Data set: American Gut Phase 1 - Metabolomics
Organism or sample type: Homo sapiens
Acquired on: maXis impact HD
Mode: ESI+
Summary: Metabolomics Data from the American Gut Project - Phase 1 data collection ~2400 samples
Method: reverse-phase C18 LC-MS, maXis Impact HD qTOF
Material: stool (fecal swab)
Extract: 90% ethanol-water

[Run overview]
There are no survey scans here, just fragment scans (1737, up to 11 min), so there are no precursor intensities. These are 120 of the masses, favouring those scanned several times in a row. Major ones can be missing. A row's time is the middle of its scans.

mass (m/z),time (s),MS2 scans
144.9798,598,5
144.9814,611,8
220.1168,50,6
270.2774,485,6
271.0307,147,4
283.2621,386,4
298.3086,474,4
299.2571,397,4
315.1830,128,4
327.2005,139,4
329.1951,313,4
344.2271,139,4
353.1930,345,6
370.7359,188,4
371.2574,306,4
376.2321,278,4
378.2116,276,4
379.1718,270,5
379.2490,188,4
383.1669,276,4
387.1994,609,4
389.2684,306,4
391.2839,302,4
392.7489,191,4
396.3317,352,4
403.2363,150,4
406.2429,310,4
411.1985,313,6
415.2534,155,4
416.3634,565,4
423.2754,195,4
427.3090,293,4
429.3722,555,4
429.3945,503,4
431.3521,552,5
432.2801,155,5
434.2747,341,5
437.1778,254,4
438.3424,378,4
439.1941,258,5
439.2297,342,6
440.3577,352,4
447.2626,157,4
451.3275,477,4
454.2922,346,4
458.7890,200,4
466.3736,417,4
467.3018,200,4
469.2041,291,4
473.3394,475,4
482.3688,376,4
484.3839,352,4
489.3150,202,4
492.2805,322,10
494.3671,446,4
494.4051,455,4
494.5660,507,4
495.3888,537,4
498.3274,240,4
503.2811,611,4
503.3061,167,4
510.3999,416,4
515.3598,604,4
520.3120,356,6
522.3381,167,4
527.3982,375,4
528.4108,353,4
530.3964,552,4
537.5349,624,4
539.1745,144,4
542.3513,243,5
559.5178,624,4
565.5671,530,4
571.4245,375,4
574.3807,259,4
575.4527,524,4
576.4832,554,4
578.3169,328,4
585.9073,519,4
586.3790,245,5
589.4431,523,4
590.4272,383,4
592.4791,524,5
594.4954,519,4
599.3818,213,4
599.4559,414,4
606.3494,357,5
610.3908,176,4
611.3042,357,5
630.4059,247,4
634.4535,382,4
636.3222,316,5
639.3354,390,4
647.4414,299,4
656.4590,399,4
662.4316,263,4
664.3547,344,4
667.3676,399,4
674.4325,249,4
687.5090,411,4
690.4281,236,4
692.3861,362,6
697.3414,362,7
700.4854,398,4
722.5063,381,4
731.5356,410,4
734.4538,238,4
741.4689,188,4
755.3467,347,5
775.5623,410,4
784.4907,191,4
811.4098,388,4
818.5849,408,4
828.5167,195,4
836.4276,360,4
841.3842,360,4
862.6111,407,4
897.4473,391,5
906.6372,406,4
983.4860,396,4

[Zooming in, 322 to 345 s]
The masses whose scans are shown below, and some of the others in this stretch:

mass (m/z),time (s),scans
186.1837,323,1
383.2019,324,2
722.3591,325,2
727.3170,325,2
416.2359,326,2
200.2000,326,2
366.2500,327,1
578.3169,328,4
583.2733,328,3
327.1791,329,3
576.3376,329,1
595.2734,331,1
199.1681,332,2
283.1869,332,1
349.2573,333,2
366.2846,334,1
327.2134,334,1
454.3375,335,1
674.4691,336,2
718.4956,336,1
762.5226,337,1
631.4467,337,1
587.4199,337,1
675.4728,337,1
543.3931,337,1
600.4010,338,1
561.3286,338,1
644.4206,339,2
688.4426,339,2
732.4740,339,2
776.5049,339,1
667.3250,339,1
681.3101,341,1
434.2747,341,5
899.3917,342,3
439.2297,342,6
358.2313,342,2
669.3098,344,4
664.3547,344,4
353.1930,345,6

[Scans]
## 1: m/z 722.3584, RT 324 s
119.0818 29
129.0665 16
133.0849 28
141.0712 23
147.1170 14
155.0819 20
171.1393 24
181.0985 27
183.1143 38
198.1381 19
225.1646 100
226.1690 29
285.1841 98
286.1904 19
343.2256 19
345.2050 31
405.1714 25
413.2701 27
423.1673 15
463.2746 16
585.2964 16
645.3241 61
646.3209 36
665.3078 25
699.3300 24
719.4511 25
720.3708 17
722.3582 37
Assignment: Ion formula probably C33H56NO16+. Another ion of the same compound would help confirm this.

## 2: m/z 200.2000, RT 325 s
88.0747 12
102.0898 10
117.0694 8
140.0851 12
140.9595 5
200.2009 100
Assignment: The ion is C12H26NO+. This scan alone may not settle the call.

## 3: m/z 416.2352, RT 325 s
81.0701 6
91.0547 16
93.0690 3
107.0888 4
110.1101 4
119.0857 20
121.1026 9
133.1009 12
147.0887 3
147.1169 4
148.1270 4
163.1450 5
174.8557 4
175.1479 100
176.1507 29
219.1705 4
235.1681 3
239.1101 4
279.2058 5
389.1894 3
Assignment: [M+H]+ of C23H33N3O2S; best candidate, uncertain: Cc1cc(C(C)(C)C)cc(C)c1CN1CCN(c2ccc(S(N)(=O)=O)cc2)CC1. (p = 0.50).
Possible structures for C23H33N3O2S [M+H]+ (probability): 0.50 Cc1cc(C(C)(C)C)cc(C)c1CN1CCN(c2ccc(S(N)(=O)=O)cc2)CC1; 0.50 none of these
Peaks: 81.0701 C6H9+; 91.0547 C7H7+; 119.0857 C9H11+; 133.1009 C10H13+; 147.1169 C11H15+; 175.1479 C13H19+; 279.2058 C16H27N2O2+

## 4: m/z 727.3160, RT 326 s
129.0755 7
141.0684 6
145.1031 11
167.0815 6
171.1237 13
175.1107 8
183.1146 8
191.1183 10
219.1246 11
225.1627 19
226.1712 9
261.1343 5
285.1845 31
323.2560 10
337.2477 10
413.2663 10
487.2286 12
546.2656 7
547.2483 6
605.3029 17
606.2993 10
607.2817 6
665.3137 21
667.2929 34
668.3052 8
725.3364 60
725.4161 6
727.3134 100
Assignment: Ion formula probably C33H52NaO16+. This scan alone may not settle the call. (p = 0.71).
Peaks: 175.1107 C12H15O+; 225.1627 C17H21+; 226.1712 C17H22+•; 261.1343 C12H21O6+; 285.1845 C19H25O2+; 337.2477 C22H34NaO+; 487.2286 C25H36NaO8+; 547.2483 C27H40NaO10+; 605.3029 C25H49O16+; 665.3137 C32H50NaO13+ (loss of CH2O3); 667.2929 C31H48NaO14+ (loss of C2H4O2); 668.3052 C33H48O14+•; 727.3134 C33H52NaO16+ (precursor)

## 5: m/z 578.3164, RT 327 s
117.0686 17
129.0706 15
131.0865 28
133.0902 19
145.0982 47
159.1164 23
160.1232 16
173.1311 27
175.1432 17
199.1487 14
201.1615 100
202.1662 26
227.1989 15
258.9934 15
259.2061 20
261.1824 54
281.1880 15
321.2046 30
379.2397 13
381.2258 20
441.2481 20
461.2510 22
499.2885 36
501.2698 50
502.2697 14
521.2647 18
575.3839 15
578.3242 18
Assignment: Ion formula probably C27H48NO12+. This scan alone may not settle the call.

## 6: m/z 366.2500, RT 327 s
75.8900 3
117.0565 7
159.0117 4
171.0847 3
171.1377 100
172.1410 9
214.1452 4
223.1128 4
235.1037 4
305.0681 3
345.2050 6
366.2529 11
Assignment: Formula candidates: C17H36NO7+ 0.14. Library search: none.

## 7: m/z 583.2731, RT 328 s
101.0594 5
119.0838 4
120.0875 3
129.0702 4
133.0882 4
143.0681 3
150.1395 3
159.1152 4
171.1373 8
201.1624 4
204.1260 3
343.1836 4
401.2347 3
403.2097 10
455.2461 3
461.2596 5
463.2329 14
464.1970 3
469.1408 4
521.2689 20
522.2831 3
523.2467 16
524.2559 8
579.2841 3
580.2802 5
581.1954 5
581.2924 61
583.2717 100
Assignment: Ion formula probably C27H44NaO12+. This scan alone may not settle the call.

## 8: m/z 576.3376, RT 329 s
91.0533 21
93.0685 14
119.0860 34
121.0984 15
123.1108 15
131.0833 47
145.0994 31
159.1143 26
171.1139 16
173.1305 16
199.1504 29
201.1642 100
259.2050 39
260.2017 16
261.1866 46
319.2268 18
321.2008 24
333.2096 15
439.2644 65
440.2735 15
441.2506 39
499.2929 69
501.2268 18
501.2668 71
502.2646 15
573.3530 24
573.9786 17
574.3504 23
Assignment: Ion formula probably C28H50NO11+. Another ion of the same compound would help confirm this.

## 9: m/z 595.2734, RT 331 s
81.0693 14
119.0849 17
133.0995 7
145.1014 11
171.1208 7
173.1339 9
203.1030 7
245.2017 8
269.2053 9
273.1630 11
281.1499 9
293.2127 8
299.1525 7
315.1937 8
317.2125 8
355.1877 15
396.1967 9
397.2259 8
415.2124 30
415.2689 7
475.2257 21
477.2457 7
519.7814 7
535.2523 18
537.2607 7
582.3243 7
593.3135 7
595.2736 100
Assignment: Ion formula probably C28H44NaO12+. This scan alone may not settle the call.

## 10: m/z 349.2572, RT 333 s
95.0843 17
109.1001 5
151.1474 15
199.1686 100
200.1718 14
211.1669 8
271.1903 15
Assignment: Likely 2-[2-[2-(2-hydroxyethoxy)ethoxy]ethoxy]ethyl decanoate, CCCCCCCCCC(=O)OCCOCCOCCOCCO (C18H36O6, [M+H]+). (p = 0.71). Class: Fatty Acyls.
Possible structures for C18H36O6 [M+H]+ (probability): 0.71 2-[2-[2-(2-hydroxyethoxy)ethoxy]ethoxy]ethyl decanoate, CCCCCCCCCC(=O)OCCOCCOCCOCCO; 0.29 none of these
Peaks: 95.0843 C7H11+; 109.1001 C8H13+; 151.1474 C11H19+; 199.1686 C12H23O2+ (*CCOC(=O)CCCCCCCCC); 271.1903 C15H27O4+

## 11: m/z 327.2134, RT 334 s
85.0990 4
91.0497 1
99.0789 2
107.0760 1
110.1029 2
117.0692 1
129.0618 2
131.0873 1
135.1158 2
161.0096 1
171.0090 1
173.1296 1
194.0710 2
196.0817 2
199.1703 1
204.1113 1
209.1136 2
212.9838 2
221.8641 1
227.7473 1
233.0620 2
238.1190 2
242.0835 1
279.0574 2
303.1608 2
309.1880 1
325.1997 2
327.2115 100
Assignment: The ion is C16H32NaO5+. Another ion of the same compound would help confirm this.

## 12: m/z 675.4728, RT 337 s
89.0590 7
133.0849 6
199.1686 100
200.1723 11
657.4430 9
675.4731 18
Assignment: [M+NH4]+ of C32H64O13; best candidate, uncertain: CCCCCCCCCC(=O)OCCOCCOCCOCCOCCOCCOCCOCCOCCOCCOCCO. (p = 0.70) Class: Fatty Acyls. The selected precursor is its M+1 isotope peak.

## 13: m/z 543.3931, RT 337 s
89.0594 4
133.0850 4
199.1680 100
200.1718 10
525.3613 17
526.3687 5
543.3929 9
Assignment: [2M+H]+ of C18H25NO; a weak lead is 2-Nonylquinolin-4(1h)-One, CCCCCCCCCc1cc(=O)c2ccccc2[nH]1 or something close to it. Another ion of the same compound would help confirm this. (p = 0.55).
Peaks: 199.1680 C12H23O2+; 525.3613 C36H47NO2+•; 526.3687 C36H48NO2+ (loss of NH3); 543.3929 C36H51N2O2+ (precursor)

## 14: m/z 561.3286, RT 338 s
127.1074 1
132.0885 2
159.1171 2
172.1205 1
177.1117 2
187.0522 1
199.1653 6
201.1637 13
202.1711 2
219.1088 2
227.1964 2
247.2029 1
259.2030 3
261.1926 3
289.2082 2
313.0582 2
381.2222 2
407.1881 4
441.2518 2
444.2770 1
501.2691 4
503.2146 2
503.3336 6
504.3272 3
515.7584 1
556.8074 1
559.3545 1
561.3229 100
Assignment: By mass alone: 159.1171 C12H15+. Formula: undetermined. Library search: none.

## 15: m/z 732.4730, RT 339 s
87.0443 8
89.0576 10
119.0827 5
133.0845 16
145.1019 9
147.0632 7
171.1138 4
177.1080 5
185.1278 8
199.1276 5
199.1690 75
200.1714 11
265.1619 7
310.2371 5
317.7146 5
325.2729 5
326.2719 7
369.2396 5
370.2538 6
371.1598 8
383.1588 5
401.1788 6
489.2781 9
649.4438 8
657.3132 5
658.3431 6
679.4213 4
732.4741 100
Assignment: [M+NH4]+ of C34H66O15; best candidate, uncertain: CCCCCCCCCC(=O)OCCOCCOCCOCCOCCOCCOCCOCCOCCOCCOCCOCC(=O)O. This scan alone may not settle the call. (p = 0.51).
Possible structures for C34H66O15 [M+NH4]+ (probability): 0.51 CCCCCCCCCC(=O)OCCOCCOCCOCCOCCOCCOCCOCCOCCOCCOCCOCC(=O)O; 0.05 CCCCCCCCCC(=O)OCCOC(=O)COCCOCCOCCOCCOCCOCCOCCOCCOCCOCCO (in silico); 0.44 none of these
Peaks: 87.0443 C4H7O2+; 199.1690 C12H23O2+; 310.2371 C18H32NO3+; 325.2729 C20H37O3+; 369.2396 C24H33O3+; 370.2538 C27H32N+; 401.1788 C19H29O9+; 679.4213 C34H63O13+ (loss of 2 H2O + NH3); 732.4741 C34H70NO15+ (precursor)

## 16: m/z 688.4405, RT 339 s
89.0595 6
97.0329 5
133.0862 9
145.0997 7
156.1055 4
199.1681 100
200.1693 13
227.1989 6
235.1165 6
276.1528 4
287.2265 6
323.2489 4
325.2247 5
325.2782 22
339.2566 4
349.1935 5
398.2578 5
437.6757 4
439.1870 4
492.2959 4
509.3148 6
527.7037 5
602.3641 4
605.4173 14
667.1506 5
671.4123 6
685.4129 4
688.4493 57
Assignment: By mass alone: 133.0862 C6H13O3+, 89.0595 C4H9O2+. Formula: undetermined. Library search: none.

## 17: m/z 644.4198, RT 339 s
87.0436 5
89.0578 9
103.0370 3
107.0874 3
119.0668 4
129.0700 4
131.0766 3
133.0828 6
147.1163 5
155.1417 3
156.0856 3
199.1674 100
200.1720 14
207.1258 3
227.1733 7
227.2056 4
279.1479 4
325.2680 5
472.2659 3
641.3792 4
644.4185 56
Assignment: Ion formula probably C30H62NO13+. This scan alone may not settle the call.

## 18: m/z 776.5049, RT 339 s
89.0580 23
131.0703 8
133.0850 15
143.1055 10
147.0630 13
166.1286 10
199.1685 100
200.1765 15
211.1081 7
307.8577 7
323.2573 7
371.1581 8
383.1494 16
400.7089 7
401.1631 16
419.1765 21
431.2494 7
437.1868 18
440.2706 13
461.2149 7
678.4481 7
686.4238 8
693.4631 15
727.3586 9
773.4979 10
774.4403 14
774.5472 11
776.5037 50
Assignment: By mass alone: 131.0703 C6H11O3+. Formula: undetermined. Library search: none.

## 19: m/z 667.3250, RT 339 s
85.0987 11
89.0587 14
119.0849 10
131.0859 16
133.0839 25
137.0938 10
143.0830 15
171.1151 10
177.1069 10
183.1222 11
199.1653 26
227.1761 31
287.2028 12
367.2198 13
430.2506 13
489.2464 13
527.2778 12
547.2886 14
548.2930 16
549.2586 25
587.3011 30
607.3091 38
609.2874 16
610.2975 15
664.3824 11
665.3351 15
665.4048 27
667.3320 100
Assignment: Ion formula probably C32H52NaO13+. This scan alone may not settle the call. (p = 0.71).
Peaks: 89.0587 C4H9O2+; 119.0849 C9H11+; 131.0859 C10H11+; 137.0938 C7H14NaO+; 489.2464 C25H38NaO8+; 548.2930 C28H45NaO9+•; 587.3011 C27H48NaO12+ (loss of C5H4O); 667.3320 C32H52NaO13+ (precursor)

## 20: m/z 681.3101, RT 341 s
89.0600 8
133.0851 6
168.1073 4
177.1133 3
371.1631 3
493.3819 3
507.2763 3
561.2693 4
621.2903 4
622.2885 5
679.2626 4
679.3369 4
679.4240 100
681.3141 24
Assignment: Ion formula probably C32H50NaO14+. This scan alone may not settle the call. Some main peaks are unassigned, so the spectrum may be mixed.

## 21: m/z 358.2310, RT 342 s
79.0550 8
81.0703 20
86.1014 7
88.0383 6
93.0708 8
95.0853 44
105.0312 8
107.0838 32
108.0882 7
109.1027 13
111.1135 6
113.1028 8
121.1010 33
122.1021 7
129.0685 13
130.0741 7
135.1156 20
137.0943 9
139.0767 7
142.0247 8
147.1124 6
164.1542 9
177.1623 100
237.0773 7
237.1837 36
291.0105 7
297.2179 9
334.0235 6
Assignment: By mass alone: 147.1124 C6H15N2O2+, 121.1010 C9H13+, 95.0853 C7H11+, 88.0383 C3H6NO2+, 81.0703 C6H9+, 79.0550 C6H7+. Formula: undetermined. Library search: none.

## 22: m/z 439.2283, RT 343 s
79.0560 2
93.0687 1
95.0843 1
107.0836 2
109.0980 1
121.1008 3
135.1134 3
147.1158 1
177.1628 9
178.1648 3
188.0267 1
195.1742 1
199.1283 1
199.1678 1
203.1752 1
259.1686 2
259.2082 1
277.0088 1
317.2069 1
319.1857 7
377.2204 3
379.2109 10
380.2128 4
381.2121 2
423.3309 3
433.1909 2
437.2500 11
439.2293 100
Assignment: Ion formula probably C21H36NaO8+. This scan alone may not settle the call. (p = 0.88).
Peaks: 93.0687 C7H9+; 121.1008 C9H13+; 147.1158 C11H15+; 177.1628 C13H21+; 195.1742 C13H23O+; 199.1678 C12H23O2+; 317.2069 C18H30NaO3+; 319.1857 C17H28NaO4+; 379.2109 C21H31O6+; 439.2293 C21H36NaO8+ (precursor)

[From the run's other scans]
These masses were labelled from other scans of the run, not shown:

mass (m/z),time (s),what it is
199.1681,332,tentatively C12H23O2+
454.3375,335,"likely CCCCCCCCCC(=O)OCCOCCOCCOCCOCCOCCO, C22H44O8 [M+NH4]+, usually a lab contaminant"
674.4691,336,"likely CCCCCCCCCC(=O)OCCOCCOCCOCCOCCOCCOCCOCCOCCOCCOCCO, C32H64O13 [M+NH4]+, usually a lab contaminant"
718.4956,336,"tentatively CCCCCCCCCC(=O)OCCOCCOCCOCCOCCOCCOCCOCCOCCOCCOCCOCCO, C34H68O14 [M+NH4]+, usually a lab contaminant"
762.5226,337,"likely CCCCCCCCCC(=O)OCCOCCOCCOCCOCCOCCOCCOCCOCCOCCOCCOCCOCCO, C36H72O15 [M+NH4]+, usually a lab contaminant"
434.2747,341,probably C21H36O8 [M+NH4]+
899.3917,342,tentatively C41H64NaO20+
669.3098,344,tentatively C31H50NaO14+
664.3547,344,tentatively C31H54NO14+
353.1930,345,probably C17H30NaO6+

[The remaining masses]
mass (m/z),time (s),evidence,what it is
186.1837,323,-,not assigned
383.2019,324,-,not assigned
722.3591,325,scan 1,tentatively C33H56NO16+
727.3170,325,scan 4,tentatively C33H52NaO16+
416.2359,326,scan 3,"tentatively Cc1cc(C(C)(C)C)cc(C)c1CN1CCN(c2ccc(S(N)(=O)=O)cc2)CC1, C23H33N3O2S [M+H]+"
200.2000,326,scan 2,probably C12H26NO+
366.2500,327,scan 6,not assigned
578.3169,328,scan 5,tentatively C27H48NO12+
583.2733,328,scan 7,tentatively C27H44NaO12+
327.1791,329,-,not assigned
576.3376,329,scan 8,tentatively C28H50NO11+
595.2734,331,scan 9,tentatively C28H44NaO12+
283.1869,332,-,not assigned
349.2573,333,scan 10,"likely 2-[2-[2-(2-hydroxyethoxy)ethoxy]ethoxy]ethyl decanoate, C18H36O6 [M+H]+, usually a lab contaminant"
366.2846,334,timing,"probably [M+NH4]+ of the molecule that gives 349.2573 (C18H36O6), usually a lab contaminant"
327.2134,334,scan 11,probably C16H32NaO5+
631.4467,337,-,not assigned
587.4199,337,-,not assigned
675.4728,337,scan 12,perhaps an isotope peak of C32H68NO13+
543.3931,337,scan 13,"tentatively 2-Nonylquinolin-4(1h)-One or an isomer, C18H25NO [2M+H]+"
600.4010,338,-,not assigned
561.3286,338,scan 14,not assigned
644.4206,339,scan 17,tentatively C30H62NO13+
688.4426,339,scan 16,not assigned
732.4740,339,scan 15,"tentatively CCCCCCCCCC(=O)OCCOCCOCCOCCOCCOCCOCCOCCOCCOCCOCCOCC(=O)O, C34H66O15 [M+NH4]+, usually a lab contaminant"
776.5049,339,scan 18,not assigned
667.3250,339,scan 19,tentatively C32H52NaO13+
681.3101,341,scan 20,tentatively C32H50NaO14+ (the spectrum may be mixed)
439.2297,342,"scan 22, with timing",probably [M+Na]+ of the molecule that gives 434.2747 (C21H36O8)
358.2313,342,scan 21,not assigned

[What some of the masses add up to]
- At 333 s, 2 masses probably come from one molecule, likely 2-[2-[2-(2-hydroxyethoxy)ethoxy]ethoxy]ethyl decanoate (C18H36O6), usually a lab contaminant: 349.2573 [M+H]+ and 366.2846 [M+NH4]+.
- At 341 s, 2 masses probably come from one molecule, C21H36O8: 434.2747 [M+NH4]+ and 439.2297 [M+Na]+.